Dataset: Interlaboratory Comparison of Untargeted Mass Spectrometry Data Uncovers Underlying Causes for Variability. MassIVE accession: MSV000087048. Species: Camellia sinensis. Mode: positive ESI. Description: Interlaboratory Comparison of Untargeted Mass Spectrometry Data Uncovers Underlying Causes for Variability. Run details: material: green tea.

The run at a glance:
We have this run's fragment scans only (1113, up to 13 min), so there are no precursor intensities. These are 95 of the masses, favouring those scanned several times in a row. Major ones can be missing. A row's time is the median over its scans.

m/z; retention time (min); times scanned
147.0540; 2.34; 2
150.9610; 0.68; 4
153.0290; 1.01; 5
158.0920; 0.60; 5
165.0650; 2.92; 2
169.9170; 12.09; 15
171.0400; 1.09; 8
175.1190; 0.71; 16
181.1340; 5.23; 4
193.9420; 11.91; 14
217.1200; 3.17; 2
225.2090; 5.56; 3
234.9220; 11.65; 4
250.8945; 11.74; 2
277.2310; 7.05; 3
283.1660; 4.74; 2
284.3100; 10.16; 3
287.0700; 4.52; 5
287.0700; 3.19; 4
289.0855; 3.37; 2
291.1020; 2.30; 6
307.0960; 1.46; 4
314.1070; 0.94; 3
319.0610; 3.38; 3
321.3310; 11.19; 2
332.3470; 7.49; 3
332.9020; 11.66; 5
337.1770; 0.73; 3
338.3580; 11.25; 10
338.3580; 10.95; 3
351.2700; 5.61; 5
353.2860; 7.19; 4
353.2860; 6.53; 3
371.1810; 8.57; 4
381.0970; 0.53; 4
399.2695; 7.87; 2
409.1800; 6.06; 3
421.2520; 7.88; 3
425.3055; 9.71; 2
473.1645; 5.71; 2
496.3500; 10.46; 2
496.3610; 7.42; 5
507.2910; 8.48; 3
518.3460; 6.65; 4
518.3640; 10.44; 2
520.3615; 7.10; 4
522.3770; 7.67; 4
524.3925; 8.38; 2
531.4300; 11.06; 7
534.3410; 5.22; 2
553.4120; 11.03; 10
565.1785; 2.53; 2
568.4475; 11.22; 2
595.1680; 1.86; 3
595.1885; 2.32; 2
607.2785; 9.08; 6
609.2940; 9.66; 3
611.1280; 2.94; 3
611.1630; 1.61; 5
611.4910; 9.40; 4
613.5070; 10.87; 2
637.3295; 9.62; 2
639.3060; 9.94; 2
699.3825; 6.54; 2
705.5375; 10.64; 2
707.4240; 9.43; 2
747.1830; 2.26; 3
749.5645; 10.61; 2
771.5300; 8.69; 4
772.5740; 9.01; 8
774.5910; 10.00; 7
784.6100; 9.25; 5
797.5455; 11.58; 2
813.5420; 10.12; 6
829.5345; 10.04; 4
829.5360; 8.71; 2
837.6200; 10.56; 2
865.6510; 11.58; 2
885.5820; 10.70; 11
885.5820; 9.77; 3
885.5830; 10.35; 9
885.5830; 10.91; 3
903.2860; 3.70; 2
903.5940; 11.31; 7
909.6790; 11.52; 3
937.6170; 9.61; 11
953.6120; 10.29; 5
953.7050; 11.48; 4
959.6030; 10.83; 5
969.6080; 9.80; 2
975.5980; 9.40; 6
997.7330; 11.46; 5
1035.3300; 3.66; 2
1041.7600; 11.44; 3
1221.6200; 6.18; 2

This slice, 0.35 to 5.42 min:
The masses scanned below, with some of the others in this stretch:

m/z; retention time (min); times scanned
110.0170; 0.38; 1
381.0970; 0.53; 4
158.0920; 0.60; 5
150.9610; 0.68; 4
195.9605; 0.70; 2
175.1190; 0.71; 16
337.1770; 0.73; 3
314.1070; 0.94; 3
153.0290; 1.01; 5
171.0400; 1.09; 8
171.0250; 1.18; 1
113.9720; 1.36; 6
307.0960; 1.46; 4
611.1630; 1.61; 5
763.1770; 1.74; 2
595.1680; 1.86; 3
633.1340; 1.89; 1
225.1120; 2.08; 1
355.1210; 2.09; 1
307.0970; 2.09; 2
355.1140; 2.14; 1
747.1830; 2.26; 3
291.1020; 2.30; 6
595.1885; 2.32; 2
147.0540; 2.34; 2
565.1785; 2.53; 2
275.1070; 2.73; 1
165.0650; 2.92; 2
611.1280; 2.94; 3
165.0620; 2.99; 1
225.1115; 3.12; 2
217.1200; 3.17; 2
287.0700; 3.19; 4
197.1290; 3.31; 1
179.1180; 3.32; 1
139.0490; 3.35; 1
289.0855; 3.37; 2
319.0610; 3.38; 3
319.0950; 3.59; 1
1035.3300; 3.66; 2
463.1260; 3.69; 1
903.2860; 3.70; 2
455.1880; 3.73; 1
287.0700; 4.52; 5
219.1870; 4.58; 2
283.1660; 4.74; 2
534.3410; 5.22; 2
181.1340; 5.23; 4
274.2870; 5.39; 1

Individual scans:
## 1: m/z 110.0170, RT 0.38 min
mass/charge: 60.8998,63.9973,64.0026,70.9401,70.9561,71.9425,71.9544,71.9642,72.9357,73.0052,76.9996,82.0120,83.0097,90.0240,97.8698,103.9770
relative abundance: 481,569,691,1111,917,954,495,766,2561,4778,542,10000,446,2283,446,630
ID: Likely inorganic or metal-containing ion. This scan alone may not settle the call.

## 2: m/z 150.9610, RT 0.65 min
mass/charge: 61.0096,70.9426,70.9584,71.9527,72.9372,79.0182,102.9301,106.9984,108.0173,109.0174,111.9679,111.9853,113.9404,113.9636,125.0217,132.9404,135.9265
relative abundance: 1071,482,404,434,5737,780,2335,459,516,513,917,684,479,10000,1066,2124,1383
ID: Likely inorganic or metal-containing ion.

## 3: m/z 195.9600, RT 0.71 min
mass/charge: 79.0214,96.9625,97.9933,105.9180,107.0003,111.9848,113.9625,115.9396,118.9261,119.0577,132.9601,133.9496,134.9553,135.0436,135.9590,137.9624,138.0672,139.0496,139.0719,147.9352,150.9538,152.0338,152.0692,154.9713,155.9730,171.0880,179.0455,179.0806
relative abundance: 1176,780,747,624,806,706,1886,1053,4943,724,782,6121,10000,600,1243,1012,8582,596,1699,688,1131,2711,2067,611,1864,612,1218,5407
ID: Likely chromium adduct ion: CrCH8N2O4S+.

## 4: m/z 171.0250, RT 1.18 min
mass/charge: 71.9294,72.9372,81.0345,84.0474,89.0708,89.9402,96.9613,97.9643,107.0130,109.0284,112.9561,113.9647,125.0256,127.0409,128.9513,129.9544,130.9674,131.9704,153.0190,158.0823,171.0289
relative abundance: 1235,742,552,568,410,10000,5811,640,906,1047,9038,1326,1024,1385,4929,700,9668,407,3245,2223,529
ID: Likely inorganic or metal-containing ion.

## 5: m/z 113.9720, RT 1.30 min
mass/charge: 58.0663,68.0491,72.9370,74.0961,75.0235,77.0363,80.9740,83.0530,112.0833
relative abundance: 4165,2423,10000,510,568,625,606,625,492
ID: Likely inorganic or metal-containing ion. This scan alone may not settle the call.

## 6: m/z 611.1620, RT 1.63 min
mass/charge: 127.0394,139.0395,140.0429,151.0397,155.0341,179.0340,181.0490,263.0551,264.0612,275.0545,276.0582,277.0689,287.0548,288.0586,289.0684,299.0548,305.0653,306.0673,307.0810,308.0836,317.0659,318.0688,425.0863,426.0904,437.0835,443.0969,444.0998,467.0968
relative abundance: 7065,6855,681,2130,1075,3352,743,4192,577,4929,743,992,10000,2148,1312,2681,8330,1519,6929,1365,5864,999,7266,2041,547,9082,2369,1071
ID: Ion formula C27H31O16+; adduct and structure open. This scan alone may not settle the call.
Peaks: 127.0394: C6H7O3+ | 139.0395: C7H7O3+ | 151.0397: C8H7O3+ | 155.0341: C7H7O4+ | 179.0340: C9H7O4+ | 181.0490: C9H9O4+ | 263.0551: C13H11O6+ | 275.0545: C14H11O6+ | 277.0689: C14H13O6+ | 287.0548: C15H11O6+ | 289.0684: C15H13O6+ | 299.0548: C16H11O6+ | 305.0653: C15H13O7+ | 307.0810: C15H15O7+ | 317.0659: C16H13O7+ | 443.0969: C22H19O10+ | 467.0968: C24H19O10+

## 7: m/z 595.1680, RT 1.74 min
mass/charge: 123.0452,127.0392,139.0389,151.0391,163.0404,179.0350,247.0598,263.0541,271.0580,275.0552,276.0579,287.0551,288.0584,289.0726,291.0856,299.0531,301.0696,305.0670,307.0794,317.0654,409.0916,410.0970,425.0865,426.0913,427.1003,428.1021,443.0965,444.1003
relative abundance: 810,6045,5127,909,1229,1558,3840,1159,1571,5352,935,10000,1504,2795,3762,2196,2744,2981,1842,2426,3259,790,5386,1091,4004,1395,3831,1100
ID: Tentative composition C27H31O15+.
Peaks: 123.0452: C7H7O2+ | 127.0392: C6H7O3+ | 139.0389: C7H7O3+ | 151.0391: C8H7O3+ | 163.0404: C9H7O3+ | 179.0350: C9H7O4+ | 247.0598: C13H11O5+ | 263.0541: C13H11O6+ | 271.0580: C15H11O5+ | 275.0552: C14H11O6+ | 287.0551: C15H11O6+ | 289.0726: C15H13O6+ | 291.0856: C15H15O6+ | 299.0531: C16H11O6+ | 301.0696: C16H13O6+ | 305.0670: C15H13O7+ | 307.0794: C15H15O7+ | 317.0654: C16H13O7+ | 427.1003: C22H19O9+ | 443.0965: C22H19O10+

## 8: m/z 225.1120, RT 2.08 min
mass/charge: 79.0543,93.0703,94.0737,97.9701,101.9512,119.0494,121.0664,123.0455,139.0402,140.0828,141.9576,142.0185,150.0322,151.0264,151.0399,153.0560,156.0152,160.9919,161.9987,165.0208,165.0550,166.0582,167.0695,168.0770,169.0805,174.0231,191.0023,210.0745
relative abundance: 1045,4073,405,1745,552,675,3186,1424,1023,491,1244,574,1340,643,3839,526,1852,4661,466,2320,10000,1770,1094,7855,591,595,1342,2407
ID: Likely formula C12H16O4 ([M+H]+, ion C12H17O4+).
Peaks: 79.0543: C6H7+ | 93.0703: C7H9+ | 119.0494: C8H7O+ | 123.0455: C7H7O2+ | 139.0402: C7H7O3+ | 151.0399: C8H7O3+ | 153.0560: C8H9O3+ | 165.0550: C9H9O3+ | 167.0695: C9H11O3+

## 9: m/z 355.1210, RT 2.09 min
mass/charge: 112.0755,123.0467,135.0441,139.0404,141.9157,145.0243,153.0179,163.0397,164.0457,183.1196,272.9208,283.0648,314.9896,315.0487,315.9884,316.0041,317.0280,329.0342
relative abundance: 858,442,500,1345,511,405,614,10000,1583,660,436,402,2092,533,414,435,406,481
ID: Tentative composition C20H19O6+. This scan alone may not settle the call.
Peaks: 135.0441: C8H7O2+ | 139.0404: C7H7O3+ | 153.0179: C7H5O4+ | 163.0397: C9H7O3+

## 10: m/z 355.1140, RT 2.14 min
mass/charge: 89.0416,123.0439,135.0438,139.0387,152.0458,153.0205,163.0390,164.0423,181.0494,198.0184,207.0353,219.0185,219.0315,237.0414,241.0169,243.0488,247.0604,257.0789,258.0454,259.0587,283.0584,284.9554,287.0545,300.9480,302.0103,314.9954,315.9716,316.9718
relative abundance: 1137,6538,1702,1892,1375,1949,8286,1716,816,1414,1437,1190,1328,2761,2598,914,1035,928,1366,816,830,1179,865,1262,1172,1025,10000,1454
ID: Tentative composition C20H19O6+. This scan alone may not settle the call. Some main peaks are unassigned, so the spectrum may be mixed.

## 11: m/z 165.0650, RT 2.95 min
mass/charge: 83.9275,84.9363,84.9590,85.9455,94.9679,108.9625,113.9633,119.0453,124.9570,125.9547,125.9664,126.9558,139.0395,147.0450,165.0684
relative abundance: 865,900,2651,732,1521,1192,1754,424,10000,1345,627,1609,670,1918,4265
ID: Likely inorganic or metal-containing ion. This scan alone may not settle the call.

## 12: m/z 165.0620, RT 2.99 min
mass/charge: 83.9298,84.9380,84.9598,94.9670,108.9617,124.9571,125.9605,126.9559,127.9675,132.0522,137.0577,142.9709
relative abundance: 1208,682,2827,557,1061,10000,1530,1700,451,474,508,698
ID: Likely inorganic or metal-containing ion.

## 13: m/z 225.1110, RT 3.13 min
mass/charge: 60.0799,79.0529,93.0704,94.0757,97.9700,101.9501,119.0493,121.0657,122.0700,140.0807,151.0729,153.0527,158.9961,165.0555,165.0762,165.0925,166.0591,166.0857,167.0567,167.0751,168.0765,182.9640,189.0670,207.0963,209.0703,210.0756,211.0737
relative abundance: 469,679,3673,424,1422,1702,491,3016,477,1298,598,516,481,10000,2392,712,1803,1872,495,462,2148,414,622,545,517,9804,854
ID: Tentative composition C12H17O4+. This scan alone may not settle the call.

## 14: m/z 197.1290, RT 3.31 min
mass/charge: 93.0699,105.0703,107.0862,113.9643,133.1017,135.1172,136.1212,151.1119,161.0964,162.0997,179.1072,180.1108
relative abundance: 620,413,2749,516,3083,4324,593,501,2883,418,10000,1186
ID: Tentative composition C10H17N2O2+.

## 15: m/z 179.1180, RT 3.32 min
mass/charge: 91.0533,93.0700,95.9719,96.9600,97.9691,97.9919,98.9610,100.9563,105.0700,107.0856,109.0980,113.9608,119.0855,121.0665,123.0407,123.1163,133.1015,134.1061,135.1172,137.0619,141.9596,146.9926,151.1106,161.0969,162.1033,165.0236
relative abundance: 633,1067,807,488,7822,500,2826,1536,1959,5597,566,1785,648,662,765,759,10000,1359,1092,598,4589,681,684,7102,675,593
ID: Ion formula C10H15N2O+; adduct and structure open.

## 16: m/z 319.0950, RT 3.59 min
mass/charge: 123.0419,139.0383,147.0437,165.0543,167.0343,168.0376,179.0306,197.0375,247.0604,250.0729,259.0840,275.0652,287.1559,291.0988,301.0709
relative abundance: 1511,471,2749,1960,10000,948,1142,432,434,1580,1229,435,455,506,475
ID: Tentative composition C20H15O4+. This scan alone may not settle the call.
Peaks: 139.0383: C7H7O3+ | 147.0437: C9H7O2+ | 165.0543: C9H9O3+ | 167.0343: C8H7O4+ | 291.0988: C19H15O3+

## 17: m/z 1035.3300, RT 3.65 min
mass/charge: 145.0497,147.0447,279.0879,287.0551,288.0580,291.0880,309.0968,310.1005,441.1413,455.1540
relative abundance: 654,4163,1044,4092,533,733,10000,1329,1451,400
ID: Tentative composition C48H59O25+.
Peaks: 145.0497: C6H9O4+ | 147.0447: C9H7O2+ | 279.0879: C14H15O6+ | 287.0551: C15H11O6+ | 291.0880: C15H15O6+ | 309.0968: C15H17O7+ | 455.1540: C21H27O11+

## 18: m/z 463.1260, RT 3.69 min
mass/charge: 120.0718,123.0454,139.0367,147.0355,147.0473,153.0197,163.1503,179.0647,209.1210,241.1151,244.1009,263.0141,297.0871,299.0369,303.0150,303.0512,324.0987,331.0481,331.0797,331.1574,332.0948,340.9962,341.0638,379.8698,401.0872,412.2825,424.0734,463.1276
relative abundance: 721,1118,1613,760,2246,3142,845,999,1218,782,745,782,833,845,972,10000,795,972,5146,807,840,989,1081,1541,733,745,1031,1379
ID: Tentative composition C22H23O11+.
Peaks: 123.0454: C7H7O2+ | 153.0197: C7H5O4+ | 299.0369: C12H11O9+ | 303.0512: C15H11O7+ | 331.0481: C16H11O8+ | 331.0797: C17H15O7+ | 341.0638: C18H13O7+ | 401.0872: C20H17O9+ | 463.1276: C22H23O11+ precursor

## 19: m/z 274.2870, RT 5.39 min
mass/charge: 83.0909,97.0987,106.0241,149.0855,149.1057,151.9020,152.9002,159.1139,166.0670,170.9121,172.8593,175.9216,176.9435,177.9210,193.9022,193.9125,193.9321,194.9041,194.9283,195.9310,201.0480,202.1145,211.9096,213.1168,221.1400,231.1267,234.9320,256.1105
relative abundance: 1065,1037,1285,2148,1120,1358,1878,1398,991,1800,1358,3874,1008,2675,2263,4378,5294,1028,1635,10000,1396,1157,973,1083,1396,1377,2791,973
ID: Likely inorganic or metal-containing ion. This scan alone may not settle the call.

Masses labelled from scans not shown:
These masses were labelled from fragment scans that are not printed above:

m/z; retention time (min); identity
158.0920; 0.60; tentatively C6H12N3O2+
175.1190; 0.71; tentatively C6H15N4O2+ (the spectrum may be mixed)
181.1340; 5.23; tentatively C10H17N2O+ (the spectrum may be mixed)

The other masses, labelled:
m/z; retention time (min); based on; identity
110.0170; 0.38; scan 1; probably an inorganic or metal-containing ion
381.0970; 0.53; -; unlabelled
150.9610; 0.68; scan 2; probably an inorganic or metal-containing ion
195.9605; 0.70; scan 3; probably a chromium adduct ion
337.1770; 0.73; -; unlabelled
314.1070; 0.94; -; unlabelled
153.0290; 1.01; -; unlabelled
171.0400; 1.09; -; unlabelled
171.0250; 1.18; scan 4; probably an inorganic or metal-containing ion
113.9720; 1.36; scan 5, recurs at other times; probably an inorganic or metal-containing ion (perhaps background, or a peak's tail)
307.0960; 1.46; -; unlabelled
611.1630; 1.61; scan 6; probably C27H31O16+
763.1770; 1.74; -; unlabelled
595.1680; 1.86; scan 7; tentatively C27H31O15+
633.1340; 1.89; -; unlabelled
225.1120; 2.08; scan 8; probably C12H16O4 [M+H]+
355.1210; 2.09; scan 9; tentatively C20H19O6+
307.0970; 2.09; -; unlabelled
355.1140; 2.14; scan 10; tentatively C20H19O6+ (the spectrum may be mixed)
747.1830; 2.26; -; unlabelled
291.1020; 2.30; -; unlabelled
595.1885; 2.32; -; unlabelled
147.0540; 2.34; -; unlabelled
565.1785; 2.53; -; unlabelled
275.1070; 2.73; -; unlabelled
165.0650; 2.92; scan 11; probably an inorganic or metal-containing ion
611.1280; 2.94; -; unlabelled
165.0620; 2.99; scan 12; probably an inorganic or metal-containing ion
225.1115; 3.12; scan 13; tentatively C12H17O4+
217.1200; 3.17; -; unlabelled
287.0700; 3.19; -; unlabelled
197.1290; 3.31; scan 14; tentatively C10H17N2O2+
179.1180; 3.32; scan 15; probably C10H15N2O+
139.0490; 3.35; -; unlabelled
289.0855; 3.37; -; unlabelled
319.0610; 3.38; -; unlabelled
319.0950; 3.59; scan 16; tentatively C20H15O4+
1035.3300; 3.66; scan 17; tentatively C48H59O25+
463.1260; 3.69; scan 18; tentatively C22H23O11+
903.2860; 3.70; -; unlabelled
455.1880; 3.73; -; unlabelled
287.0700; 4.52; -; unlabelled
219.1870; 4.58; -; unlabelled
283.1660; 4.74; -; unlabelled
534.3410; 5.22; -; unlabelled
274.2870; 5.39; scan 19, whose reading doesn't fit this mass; unlabelled